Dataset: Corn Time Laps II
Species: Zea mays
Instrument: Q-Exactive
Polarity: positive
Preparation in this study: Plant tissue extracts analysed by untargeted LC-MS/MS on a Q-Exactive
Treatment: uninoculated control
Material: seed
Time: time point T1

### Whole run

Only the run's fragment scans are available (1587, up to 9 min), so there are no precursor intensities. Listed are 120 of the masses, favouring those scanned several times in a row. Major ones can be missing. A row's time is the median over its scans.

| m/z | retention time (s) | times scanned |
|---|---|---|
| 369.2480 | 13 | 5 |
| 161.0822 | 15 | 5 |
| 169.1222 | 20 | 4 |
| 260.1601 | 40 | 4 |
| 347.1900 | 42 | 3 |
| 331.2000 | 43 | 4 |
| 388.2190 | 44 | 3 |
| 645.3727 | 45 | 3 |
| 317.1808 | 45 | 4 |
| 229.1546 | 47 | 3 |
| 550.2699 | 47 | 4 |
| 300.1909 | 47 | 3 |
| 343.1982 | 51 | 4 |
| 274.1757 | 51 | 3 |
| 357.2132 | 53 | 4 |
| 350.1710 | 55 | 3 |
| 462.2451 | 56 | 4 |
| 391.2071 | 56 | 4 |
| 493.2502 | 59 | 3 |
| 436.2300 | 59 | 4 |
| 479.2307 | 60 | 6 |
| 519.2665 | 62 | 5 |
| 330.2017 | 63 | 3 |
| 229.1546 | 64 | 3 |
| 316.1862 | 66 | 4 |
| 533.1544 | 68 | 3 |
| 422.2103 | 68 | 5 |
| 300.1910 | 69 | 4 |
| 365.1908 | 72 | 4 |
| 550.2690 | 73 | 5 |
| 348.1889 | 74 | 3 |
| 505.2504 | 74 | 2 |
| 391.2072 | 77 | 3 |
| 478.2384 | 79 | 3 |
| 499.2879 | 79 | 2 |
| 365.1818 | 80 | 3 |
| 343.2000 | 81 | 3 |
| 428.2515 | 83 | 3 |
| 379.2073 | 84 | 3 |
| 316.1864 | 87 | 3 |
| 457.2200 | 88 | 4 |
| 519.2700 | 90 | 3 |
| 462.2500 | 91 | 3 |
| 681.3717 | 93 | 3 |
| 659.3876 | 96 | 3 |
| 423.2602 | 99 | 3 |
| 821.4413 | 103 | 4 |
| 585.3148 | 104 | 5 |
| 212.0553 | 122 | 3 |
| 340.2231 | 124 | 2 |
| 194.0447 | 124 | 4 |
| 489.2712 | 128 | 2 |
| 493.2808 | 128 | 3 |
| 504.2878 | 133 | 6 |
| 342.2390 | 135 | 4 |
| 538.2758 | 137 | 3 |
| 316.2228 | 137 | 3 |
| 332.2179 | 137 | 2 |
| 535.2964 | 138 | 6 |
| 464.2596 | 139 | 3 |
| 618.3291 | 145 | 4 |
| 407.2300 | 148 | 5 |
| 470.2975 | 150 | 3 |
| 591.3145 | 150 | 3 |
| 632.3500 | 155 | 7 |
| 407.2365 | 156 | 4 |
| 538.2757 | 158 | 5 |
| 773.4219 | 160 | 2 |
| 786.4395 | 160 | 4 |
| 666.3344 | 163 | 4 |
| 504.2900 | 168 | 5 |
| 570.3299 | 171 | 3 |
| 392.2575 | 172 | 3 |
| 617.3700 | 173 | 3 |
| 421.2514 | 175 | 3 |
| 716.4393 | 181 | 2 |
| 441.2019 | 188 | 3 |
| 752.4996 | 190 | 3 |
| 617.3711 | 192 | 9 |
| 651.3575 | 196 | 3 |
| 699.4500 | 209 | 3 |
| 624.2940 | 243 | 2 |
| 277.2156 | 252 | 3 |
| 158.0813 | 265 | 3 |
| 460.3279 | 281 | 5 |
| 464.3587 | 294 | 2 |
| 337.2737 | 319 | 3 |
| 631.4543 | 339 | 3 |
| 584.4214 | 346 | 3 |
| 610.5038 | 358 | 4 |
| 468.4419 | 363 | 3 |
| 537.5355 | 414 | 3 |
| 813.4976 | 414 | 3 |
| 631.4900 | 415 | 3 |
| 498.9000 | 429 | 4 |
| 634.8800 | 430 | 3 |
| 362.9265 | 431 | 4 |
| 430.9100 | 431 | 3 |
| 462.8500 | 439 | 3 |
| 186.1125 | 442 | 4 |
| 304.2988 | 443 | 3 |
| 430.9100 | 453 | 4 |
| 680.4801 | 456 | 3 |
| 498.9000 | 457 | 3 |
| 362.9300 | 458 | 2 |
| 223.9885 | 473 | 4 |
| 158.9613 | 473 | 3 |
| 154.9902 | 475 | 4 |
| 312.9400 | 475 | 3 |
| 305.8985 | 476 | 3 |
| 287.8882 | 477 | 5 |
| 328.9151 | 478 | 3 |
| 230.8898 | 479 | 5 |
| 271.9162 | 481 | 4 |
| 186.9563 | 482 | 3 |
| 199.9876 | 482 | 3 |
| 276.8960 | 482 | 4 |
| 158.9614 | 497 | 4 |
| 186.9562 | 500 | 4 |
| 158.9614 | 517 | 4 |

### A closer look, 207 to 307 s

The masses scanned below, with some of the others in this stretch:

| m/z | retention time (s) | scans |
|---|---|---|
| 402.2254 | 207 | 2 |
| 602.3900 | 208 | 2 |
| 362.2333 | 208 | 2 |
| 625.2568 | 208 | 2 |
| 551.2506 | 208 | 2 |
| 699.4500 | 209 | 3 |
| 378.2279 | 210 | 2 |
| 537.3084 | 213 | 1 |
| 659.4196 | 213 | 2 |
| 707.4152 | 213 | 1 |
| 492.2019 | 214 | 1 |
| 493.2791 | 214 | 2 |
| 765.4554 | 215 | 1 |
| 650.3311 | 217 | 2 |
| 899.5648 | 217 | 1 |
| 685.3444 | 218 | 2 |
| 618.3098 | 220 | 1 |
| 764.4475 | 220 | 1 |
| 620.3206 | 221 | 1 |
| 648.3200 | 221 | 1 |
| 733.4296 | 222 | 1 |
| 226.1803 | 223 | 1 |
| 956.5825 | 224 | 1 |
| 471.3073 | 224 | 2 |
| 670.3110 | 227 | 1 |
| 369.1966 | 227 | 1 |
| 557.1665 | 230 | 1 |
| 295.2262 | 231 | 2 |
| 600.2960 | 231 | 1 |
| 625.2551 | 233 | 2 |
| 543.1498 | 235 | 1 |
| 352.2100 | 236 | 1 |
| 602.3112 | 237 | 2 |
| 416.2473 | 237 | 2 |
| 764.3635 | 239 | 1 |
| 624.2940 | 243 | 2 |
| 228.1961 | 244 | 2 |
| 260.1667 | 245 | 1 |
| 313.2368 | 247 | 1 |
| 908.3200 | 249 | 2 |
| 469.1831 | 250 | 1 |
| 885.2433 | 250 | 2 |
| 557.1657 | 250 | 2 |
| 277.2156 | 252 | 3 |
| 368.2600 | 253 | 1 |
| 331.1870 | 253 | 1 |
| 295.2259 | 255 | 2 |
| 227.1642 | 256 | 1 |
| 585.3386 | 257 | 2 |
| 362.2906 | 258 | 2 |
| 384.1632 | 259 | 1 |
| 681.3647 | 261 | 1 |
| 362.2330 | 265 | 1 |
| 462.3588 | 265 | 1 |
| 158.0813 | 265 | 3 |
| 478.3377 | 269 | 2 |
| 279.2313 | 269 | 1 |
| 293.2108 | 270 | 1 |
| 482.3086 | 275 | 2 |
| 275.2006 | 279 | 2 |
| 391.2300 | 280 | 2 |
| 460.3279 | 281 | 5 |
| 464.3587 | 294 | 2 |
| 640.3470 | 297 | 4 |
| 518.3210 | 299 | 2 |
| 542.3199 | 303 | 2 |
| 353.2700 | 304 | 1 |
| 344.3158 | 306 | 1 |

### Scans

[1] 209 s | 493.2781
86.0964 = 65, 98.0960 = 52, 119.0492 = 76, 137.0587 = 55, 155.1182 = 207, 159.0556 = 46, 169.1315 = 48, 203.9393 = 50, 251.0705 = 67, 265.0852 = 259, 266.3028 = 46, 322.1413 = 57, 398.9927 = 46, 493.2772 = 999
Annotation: By mass alone: 155.1182 C8H15N2O+, 98.0960 C6H12N+, 86.0964 C5H12N+. Possible markers: 86.0964 (leucine or isoleucine immonium). Formula: undetermined. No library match.

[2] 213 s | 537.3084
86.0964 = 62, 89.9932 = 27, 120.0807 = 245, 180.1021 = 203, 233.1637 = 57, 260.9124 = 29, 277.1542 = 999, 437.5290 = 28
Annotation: By mass alone: 120.0807 C8H10N+, 86.0964 C5H12N+. Possible markers: 120.0807 (phenylalanine immonium). Formula: undetermined. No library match.

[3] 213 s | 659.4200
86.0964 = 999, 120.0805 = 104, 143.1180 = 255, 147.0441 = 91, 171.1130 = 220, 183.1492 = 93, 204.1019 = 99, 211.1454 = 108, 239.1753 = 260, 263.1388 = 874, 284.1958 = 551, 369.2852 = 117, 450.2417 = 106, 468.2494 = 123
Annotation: By mass alone: 120.0805 C8H10N+, 86.0964 C5H12N+. Possible markers: 86.0964 (leucine or isoleucine immonium). Formula: undetermined. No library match.

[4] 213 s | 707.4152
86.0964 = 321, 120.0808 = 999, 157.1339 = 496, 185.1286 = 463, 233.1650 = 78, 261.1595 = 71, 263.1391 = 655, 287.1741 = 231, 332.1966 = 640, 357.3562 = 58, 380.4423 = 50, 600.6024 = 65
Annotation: Ion formula probably C35H59N6O7S+.
Peak formulas, by exact mass: m/z 357.3562 C23H49S+ | m/z 332.1966 C18H26N3O3+ | m/z 263.1391 C14H19N2O3+ | m/z 261.1595 C15H21N2O2+ | m/z 233.1650 C14H21N2O+ | m/z 185.1286 C9H17N2O2+ | m/z 157.1339 C8H17N2O+ | m/z 120.0808 C8H10N+ | m/z 86.0964 C5H12N+

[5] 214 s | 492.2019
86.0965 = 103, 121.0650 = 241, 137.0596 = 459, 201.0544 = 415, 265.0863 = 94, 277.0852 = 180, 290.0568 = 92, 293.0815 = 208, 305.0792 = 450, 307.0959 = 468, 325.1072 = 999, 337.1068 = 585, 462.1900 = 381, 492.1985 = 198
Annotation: [M+H]+ of C28H29NO7; best candidate, uncertain: COc1cc(C2Oc3c(OC)cc(C=CC(=O)NCCc4ccc(O)cc4)cc3C2CO)ccc1O. Likely class: 2-arylbenzofuran flavonoids.
Candidates for C28H29NO7 [M+H]+, with the chance of each: COc1cc(C2Oc3c(OC)cc(C=CC(=O)NCCc4ccc(O)cc4)cc3C2CO)ccc1O, p=0.55 | none of these, p=0.45
Peak formulas, by exact mass: m/z 492.1985 C28H30NO7+ precursor | m/z 462.1900 C27H28NO6+ | m/z 337.1068 C20H17O5+ | m/z 325.1072 C19H17O5+ | m/z 307.0959 C19H15O4+ | m/z 305.0792 C19H13O4+ | m/z 293.0815 C18H13O4+ | m/z 277.0852 C18H13O3+ | m/z 265.0863 C17H13O3+ | m/z 201.0544 C12H9O3+ | m/z 137.0596 C8H9O2+ | m/z 121.0650 C8H9O+ | m/z 86.0965 C5H12N+

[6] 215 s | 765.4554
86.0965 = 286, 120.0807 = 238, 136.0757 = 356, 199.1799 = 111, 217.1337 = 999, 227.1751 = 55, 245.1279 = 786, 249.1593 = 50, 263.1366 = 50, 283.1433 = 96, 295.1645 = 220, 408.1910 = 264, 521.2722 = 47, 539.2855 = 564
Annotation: Ion formula probably C41H61N6O8+.
Peak formulas, by exact mass: m/z 521.2722 C24H37N6O7+ | m/z 408.1910 C23H26N3O4+ | m/z 295.1645 C15H23N2O4+ | m/z 283.1433 C17H19N2O2+ | m/z 249.1593 C14H21N2O2+ | m/z 245.1279 C14H17N2O2+ | m/z 227.1751 C12H23N2O2+ | m/z 217.1337 C13H17N2O+ | m/z 199.1799 C11H23N2O+ | m/z 136.0757 C8H10NO+ | m/z 120.0807 C8H10N+ | m/z 86.0965 C5H12N+

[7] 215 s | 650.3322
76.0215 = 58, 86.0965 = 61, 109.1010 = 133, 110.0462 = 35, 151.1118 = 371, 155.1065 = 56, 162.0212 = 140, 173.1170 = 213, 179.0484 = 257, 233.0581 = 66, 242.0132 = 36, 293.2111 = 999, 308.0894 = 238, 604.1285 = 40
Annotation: Ion formula probably C29H52N3O11S+. This ion alone may not settle the call.
Peak formulas, by exact mass: m/z 293.2111 C18H29O3+ | m/z 233.0581 C8H13N2O4S+ | m/z 173.1170 C9H17O3+ | m/z 155.1065 C9H15O2+ | m/z 151.1118 C10H15O+ | m/z 109.1010 C8H13+ | m/z 86.0965 C5H12N+ | m/z 76.0215 C2H6NS+

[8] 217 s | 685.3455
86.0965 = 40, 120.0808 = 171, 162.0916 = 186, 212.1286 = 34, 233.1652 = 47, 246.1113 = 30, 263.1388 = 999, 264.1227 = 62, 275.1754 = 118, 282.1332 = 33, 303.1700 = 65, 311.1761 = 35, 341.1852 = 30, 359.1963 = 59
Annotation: Ion formula probably C35H49N4O10+.
Peak formulas, by exact mass: m/z 359.1963 C20H27N2O4+ | m/z 303.1700 C17H23N2O3+ | m/z 275.1754 C16H23N2O2+ | m/z 264.1227 C14H18NO4+ | m/z 263.1388 C14H19N2O3+ | m/z 233.1652 C14H21N2O+ | m/z 162.0916 C10H12NO+ | m/z 120.0808 C8H10N+ | m/z 86.0965 C5H12N+

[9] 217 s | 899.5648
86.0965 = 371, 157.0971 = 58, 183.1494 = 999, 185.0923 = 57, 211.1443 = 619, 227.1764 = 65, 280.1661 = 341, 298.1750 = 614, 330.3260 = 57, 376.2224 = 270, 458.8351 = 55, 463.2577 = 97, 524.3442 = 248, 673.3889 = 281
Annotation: C46H75N8O10+; most likely C46H74N8O10 as [M+H]+. No structure assigned.
Peak formulas, by exact mass: m/z 298.1750 C14H24N3O4+ | m/z 280.1661 C14H22N3O3+ | m/z 227.1764 C12H23N2O2+ | m/z 211.1443 C11H19N2O2+ | m/z 185.0923 C8H13N2O3+ | m/z 183.1494 C10H19N2O+ | m/z 157.0971 C7H13N2O2+ | m/z 86.0965 C5H12N+

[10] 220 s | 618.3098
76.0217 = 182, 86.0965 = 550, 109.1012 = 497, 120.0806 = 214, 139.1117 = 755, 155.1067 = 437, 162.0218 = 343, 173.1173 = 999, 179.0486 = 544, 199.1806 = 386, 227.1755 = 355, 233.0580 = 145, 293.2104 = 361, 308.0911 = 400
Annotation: C28H48N3O10S+; most likely C28H47N3O10S as [M+H]+. No structure assigned.
Candidates for C28H47N3O10S [M+H]+, with the chance of each: CCCCCC(O)C(C=CC(=O)CCCCCCCC(=O)O)SCC(NC(=O)CCC(N)C(=O)O)C(=O)NCC(=O)O (in silico), p=0.14 | none of these, p=0.86
Peak formulas, by exact mass: m/z 293.2104 C18H29O3+ | m/z 233.0580 C8H13N2O4S+ | m/z 227.1755 C12H23N2O2+ | m/z 199.1806 C11H23N2O+ | m/z 173.1173 C9H17O3+ | m/z 162.0218 C5H8NO3S+ | m/z 155.1067 C9H15O2+ | m/z 139.1117 C9H15O+ | m/z 120.0806 C8H10N+ | m/z 109.1012 C8H13+ | m/z 86.0965 C5H12N+ | m/z 76.0217 C2H6NS+

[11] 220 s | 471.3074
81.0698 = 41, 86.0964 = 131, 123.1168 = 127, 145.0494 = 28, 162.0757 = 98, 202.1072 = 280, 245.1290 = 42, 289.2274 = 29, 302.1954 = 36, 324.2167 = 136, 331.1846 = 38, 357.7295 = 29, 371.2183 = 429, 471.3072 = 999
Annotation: Ion formula probably C24H43N2O7+.
Peak formulas, by exact mass: m/z 471.3072 C24H43N2O7+ precursor | m/z 371.2183 C18H31N2O6+ | m/z 331.1846 C15H27N2O6+ | m/z 324.2167 C18H30NO4+ | m/z 302.1954 C15H28NO5+ | m/z 289.2274 C18H29N2O+ | m/z 245.1290 C14H17N2O2+ | m/z 202.1072 C9H16NO4+ | m/z 162.0757 C6H12NO4+ | m/z 145.0494 C6H9O4+ | m/z 123.1168 C9H15+ | m/z 86.0964 C5H12N+ | m/z 81.0698 C6H9+

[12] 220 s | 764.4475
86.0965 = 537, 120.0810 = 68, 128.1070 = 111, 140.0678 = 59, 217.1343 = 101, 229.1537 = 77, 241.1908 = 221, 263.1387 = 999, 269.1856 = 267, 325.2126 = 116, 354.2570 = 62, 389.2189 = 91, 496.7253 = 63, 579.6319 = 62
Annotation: By mass alone: 120.0810 C8H10N+, 86.0965 C5H12N+. Possible markers: 86.0965 (leucine or isoleucine immonium). Formula: undetermined. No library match.

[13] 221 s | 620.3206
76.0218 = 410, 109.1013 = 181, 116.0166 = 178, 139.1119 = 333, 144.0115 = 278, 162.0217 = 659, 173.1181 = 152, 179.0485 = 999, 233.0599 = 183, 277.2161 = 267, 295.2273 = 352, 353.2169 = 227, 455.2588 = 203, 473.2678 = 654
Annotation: C28H50N3O10S+; most likely C28H49N3O10S as [M+H]+. No structure assigned. Likely class: Carboxylic acids and derivatives.
Candidates for C28H49N3O10S [M+H]+, with the chance of each: CCCCCC(O)C(CC(=O)CCCCCCCCC(=O)O)SCC(NC(=O)CCC(N)C(=O)O)C(=O)NCC(=O)O (in silico), p=0.11 | CCCCCCC(=O)CC(SCC(NC(=O)CCC(N)C(=O)O)C(=O)NCC(=O)O)C(O)CCCCCCCC(=O)O (in silico), p=0.03 | none of these, p=0.86
Peak formulas, by exact mass: m/z 473.2678 C23H41N2O6S+ | m/z 353.2169 C16H33O8+ | m/z 295.2273 C18H31O3+ | m/z 277.2161 C18H29O2+ | m/z 173.1181 C9H17O3+ | m/z 162.0217 C5H8NO3S+ | m/z 144.0115 C5H6NO2S+ | m/z 139.1119 C9H15O+ | m/z 116.0166 C4H6NOS+ | m/z 109.1013 C8H13+ | m/z 76.0218 C2H6NS+

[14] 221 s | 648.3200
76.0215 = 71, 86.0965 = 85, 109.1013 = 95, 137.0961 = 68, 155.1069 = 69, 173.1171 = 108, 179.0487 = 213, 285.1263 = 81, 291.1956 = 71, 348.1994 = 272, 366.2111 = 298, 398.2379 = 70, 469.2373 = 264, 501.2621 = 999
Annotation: By mass alone: 155.1069 C9H15O2+, 109.1013 C8H13+, 86.0965 C5H12N+. Formula: undetermined. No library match.

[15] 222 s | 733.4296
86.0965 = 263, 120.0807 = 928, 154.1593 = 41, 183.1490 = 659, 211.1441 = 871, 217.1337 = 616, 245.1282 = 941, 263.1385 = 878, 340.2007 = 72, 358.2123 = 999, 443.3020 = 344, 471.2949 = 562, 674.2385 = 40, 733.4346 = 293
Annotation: C40H57N6O7+; most likely C40H56N6O7 as [M+H]+. No structure assigned.
Peak formulas, by exact mass: m/z 733.4346 C40H57N6O7+ precursor | m/z 358.2123 C20H28N3O3+ | m/z 263.1385 C14H19N2O3+ | m/z 245.1282 C14H17N2O2+ | m/z 217.1337 C13H17N2O+ | m/z 211.1441 C11H19N2O2+ | m/z 183.1490 C10H19N2O+ | m/z 154.1593 C10H20N+ | m/z 120.0807 C8H10N+ | m/z 86.0965 C5H12N+

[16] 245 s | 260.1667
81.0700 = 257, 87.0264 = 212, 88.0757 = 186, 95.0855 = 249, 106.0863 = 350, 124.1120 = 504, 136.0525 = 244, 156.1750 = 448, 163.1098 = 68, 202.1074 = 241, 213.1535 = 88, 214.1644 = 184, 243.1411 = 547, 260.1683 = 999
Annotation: Mass differences fit NH3 to 243.1411. Ranked ion formulas (unconfirmed): C13H26NO2S+ 0.77. Top candidate: [M+H]+ of C13H25NO2S. Assuming C13H26NO2S+: fragments: 243.1411 C13H23O2S+, 156.1750 C10H22N+, 124.1120 C8H14N+, 106.0863 C4H12NO2+, 95.0855 C7H11+, 88.0757 C4H10NO+, 87.0264 C4H7S+, 81.0700 C6H9+. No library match.

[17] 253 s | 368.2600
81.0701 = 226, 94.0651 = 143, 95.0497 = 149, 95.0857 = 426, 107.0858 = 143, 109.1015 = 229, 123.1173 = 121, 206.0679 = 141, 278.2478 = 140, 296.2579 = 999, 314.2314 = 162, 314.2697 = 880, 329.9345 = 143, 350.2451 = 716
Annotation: By mass alone: 123.1173 C9H15+, 109.1015 C8H13+, 107.0858 C8H11+, 95.0857 C7H11+, 95.0497 C6H7O+, 94.0651 C6H8N+, 81.0701 C6H9+. Formula: undetermined. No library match.

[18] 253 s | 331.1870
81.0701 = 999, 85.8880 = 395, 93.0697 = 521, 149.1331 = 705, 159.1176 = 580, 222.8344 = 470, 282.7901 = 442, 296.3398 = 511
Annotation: Ion formula probably C18H28NaO4+. This scan alone may not settle the call.
Peak formulas, by exact mass: m/z 159.1176 C12H15+ | m/z 149.1331 C11H17+ | m/z 93.0697 C7H9+ | m/z 81.0701 C6H9+

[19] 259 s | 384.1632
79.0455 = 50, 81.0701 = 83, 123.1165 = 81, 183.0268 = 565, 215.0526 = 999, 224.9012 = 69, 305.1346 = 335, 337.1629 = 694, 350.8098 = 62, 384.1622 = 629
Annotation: C16H27NNaO8+; most likely C16H27NO8 as [M+Na]+. No structure assigned.
Peak formulas, by exact mass: m/z 384.1622 C16H27NNaO8+ precursor | m/z 305.1346 C15H22NaO5+ | m/z 215.0526 C7H12NaO6+ | m/z 183.0268 C6H8NaO5+ | m/z 123.1165 C9H15+ | m/z 81.0701 C6H9+

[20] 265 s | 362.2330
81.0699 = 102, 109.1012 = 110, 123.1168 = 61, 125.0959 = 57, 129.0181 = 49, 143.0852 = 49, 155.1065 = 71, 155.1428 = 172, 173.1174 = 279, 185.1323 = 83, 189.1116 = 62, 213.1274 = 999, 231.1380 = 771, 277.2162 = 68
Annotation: Ion formula probably C21H32NO4+.
Peak formulas, by exact mass: m/z 277.2162 C18H29O2+ | m/z 231.1380 C15H19O2+ | m/z 213.1274 C15H17O+ | m/z 189.1116 C9H17O4+ | m/z 185.1323 C14H17+ | m/z 173.1174 C9H17O3+ | m/z 155.1428 C10H19O+ | m/z 155.1065 C9H15O2+ | m/z 143.0852 C11H11+ | m/z 129.0181 C5H5O4+ | m/z 125.0959 C8H13O+ | m/z 123.1168 C9H15+ | m/z 109.1012 C8H13+ | m/z 81.0699 C6H9+

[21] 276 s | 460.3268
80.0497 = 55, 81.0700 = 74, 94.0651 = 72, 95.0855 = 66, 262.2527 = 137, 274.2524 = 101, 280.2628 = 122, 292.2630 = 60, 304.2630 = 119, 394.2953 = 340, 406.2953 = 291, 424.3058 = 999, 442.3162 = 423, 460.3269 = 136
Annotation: C24H46NO7+; most likely C24H45NO7 as [M+H]+. No structure assigned.
Peak formulas, by exact mass: m/z 460.3269 C24H46NO7+ precursor | m/z 442.3162 C24H44NO6+ | m/z 424.3058 C24H42NO5+ | m/z 406.2953 C24H40NO4+ | m/z 394.2953 C23H40NO4+ | m/z 292.2630 C19H34NO+ | m/z 280.2628 C18H34NO+ | m/z 262.2527 C18H32N+ | m/z 95.0855 C7H11+ | m/z 94.0651 C6H8N+ | m/z 81.0700 C6H9+ | m/z 80.0497 C5H6N+

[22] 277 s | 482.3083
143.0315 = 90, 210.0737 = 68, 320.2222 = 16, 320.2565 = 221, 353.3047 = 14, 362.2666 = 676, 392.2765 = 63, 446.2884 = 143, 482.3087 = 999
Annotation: The ion is C24H45NNaO7+. This ion alone may not settle the call.
Peak formulas, by exact mass: m/z 482.3087 C24H45NNaO7+ precursor | m/z 392.2765 C21H39NNaO4+ | m/z 362.2666 C20H37NNaO3+ | m/z 320.2565 C18H35NNaO2+ | m/z 210.0737 C8H13NNaO4+ | m/z 143.0315 C4H8NaO4+

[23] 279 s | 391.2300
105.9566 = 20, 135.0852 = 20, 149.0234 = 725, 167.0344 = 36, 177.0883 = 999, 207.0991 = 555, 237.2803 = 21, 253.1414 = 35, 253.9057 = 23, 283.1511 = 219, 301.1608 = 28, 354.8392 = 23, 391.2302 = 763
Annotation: [M+H]+ of C15H30N6O6, probably Hexa(methoxymethyl)melamine, COCN(COC)c1nc(N(COC)COC)nc(N(COC)COC)n1.
Candidates for C15H30N6O6 [M+H]+, with the chance of each: Hexa(methoxymethyl)melamine, COCN(COC)c1nc(N(COC)COC)nc(N(COC)COC)n1, p=0.79 | none of these, p=0.21
Peak formulas, by exact mass: m/z 391.2302 C15H31N6O6+ precursor | m/z 283.1511 C13H21N3O4+• | m/z 207.0991 C8H11N6O+ | m/z 177.0883 C7H9N6+ | m/z 149.0234 C8H5O3+

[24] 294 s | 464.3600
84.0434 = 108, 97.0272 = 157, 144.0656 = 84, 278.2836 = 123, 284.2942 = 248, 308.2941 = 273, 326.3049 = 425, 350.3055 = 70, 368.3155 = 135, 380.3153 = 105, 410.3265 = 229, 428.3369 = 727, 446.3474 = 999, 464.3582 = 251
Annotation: C24H50NO7+; most likely C24H49NO7 as [M+H]+. No structure assigned.
Peak formulas, by exact mass: m/z 464.3582 C24H50NO7+ precursor | m/z 446.3474 C24H48NO6+ | m/z 428.3369 C24H46NO5+ | m/z 410.3265 C24H44NO4+ | m/z 380.3153 C23H42NO3+ | m/z 368.3155 C22H42NO3+ | m/z 350.3055 C22H40NO2+ | m/z 326.3049 C20H40NO2+ | m/z 284.2942 C18H38NO+ | m/z 144.0656 C6H10NO3+ | m/z 84.0434 C4H6NO+

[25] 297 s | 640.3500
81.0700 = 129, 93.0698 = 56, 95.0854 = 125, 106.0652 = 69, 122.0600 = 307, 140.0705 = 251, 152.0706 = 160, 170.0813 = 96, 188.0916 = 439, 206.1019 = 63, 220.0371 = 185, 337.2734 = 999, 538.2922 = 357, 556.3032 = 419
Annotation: C29H55NO12P+; most likely C29H54NO12P as [M+H]+. No structure assigned.
Candidates for C29H54NO12P [M+H]+, with the chance of each: CCCCCC=CCC=CCCCCCCCC(=O)OCC(O)COP(=O)(O)OCCNCC1(O)OCC(O)C(O)C1O, p=0.39 | CCCCCC=CCC=CCCCCCCCC(=O)OC(CO)COP(=O)(O)OCCNCC1(O)OCC(O)C(O)C1O, p=0.27 | Hexosyl LPE 18:2, CCCCCC=CCC=CCCCCCCCC(=O)OC(CO)COP(=O)(O)OCCNC1OC(CO)C(O)C(O)C1O, p=0.06 | none of these, p=0.28
Peak formulas, by exact mass: m/z 556.3032 C28H47NO8P+ | m/z 538.2922 C28H45NO7P+ | m/z 337.2734 C21H37O3+ | m/z 220.0371 C7H11NO5P+ | m/z 206.1019 C8H16NO5+ | m/z 188.0916 C8H14NO4+ | m/z 170.0813 C8H12NO3+ | m/z 152.0706 C8H10NO2+ | m/z 140.0705 C7H10NO2+ | m/z 122.0600 C7H8NO+ | m/z 106.0652 C7H8N+ | m/z 95.0854 C7H11+ | m/z 93.0698 C7H9+ | m/z 81.0700 C6H9+

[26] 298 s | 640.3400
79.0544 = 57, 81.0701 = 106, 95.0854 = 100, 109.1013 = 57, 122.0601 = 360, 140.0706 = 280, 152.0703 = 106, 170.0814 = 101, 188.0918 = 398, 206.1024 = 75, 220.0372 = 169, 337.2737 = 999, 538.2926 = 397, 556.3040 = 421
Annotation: C29H55NO12P+; most likely C29H54NO12P as [M+H]+. No structure assigned.
Candidates for C29H54NO12P [M+H]+, with the chance of each: CCCCCC=CCC=CCCCCCCCC(=O)OCC(O)COP(=O)(O)OCCNCC1(O)OCC(O)C(O)C1O, p=0.39 | CCCCCC=CCC=CCCCCCCCC(=O)OC(CO)COP(=O)(O)OCCNCC1(O)OCC(O)C(O)C1O, p=0.27 | Hexosyl LPE 18:2, CCCCCC=CCC=CCCCCCCCC(=O)OC(CO)COP(=O)(O)OCCNC1OC(CO)C(O)C(O)C1O, p=0.06 | none of these, p=0.28
Peak formulas, by exact mass: m/z 556.3040 C28H47NO8P+ | m/z 538.2926 C28H45NO7P+ | m/z 337.2737 C21H37O3+ | m/z 220.0372 C7H11NO5P+ | m/z 206.1024 C8H16NO5+ | m/z 188.0918 C8H14NO4+ | m/z 170.0814 C8H12NO3+ | m/z 152.0703 C8H10NO2+ | m/z 140.0706 C7H10NO2+ | m/z 122.0601 C7H8NO+ | m/z 109.1013 C8H13+ | m/z 95.0854 C7H11+ | m/z 81.0701 C6H9+ | m/z 79.0544 C6H7+

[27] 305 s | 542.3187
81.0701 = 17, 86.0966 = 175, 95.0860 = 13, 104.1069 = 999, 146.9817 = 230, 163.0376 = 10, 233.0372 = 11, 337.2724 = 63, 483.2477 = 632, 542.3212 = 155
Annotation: C26H50NNaO7P+; most likely C26H50NO7P as [M+Na]+. No structure assigned. Likely class: Glycerophospholipids.
Peak formulas, by exact mass: m/z 542.3212 C26H50NNaO7P+ precursor | m/z 483.2477 C23H41NaO7P+ | m/z 146.9817 C2H5NaO4P+ | m/z 104.1069 C5H14NO+ | m/z 86.0966 C5H12N+

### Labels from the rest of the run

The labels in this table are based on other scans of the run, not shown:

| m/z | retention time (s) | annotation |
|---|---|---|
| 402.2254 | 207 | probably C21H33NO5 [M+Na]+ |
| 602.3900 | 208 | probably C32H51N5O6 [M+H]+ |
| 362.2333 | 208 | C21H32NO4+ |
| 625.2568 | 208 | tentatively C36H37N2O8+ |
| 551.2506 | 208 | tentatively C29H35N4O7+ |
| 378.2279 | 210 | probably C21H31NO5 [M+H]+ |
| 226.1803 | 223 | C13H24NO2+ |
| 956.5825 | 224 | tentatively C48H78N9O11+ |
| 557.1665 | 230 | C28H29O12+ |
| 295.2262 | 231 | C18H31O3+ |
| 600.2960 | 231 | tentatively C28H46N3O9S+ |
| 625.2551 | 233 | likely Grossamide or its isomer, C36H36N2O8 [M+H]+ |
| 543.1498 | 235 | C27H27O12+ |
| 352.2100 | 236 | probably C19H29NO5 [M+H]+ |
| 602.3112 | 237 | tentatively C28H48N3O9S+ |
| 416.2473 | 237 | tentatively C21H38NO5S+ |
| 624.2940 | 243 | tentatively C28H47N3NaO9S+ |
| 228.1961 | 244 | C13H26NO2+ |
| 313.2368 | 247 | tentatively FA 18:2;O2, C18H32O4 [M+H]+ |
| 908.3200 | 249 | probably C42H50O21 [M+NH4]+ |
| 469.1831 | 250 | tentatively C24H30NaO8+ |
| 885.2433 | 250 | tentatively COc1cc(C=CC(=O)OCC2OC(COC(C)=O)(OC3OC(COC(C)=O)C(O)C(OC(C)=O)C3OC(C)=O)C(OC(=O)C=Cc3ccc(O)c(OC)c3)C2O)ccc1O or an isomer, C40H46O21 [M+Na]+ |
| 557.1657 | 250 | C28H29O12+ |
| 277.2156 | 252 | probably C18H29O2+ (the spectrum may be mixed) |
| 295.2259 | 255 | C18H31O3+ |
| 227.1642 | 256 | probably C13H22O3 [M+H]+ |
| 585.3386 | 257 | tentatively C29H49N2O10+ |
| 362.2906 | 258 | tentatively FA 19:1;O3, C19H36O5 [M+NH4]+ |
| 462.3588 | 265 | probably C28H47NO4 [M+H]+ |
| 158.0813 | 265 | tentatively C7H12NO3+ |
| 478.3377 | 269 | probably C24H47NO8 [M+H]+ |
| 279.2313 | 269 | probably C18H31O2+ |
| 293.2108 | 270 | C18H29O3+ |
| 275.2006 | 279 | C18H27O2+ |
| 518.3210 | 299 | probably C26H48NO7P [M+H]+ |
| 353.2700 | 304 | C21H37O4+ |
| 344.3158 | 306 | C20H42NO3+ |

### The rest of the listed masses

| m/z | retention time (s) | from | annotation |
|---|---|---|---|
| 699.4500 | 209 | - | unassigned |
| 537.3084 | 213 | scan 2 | unassigned |
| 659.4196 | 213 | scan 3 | unassigned |
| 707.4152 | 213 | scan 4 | tentatively C35H59N6O7S+ |
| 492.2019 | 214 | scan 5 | tentatively COc1cc(C2Oc3c(OC)cc(C=CC(=O)NCCc4ccc(O)cc4)cc3C2CO)ccc1O, C28H29NO7 [M+H]+ |
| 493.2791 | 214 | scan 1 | unassigned |
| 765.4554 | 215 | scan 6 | tentatively C41H61N6O8+ |
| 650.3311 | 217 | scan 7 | tentatively C29H52N3O11S+ |
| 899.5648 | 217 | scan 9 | probably C46H74N8O10 [M+H]+ |
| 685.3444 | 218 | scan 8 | tentatively C35H49N4O10+ |
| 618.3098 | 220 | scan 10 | probably C28H47N3O10S [M+H]+ |
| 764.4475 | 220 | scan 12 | unassigned |
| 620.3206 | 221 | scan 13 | probably C28H49N3O10S [M+H]+ |
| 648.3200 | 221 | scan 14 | unassigned |
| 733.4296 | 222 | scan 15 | probably C40H56N6O7 [M+H]+ |
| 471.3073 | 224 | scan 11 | tentatively C24H43N2O7+ |
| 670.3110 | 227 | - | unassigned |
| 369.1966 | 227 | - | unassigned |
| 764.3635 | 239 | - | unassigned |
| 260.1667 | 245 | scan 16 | unassigned |
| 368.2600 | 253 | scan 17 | unassigned |
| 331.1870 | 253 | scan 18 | tentatively C18H28NaO4+ |
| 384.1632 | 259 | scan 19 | probably C16H27NO8 [M+Na]+ |
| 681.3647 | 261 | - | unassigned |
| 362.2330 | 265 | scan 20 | tentatively C21H32NO4+ |
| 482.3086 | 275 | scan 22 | probably C24H45NNaO7+ |
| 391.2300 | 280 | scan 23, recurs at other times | likely Hexa(methoxymethyl)melamine, C15H30N6O6 [M+H]+, usually a lab contaminant (perhaps background, or a peak's tail) |
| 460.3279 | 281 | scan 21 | probably C24H45NO7 [M+H]+ |
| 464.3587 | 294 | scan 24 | probably C24H49NO7 [M+H]+ |
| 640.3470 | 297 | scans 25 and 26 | probably C29H54NO12P [M+H]+ |
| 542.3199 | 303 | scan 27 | probably C26H50NO7P [M+Na]+ |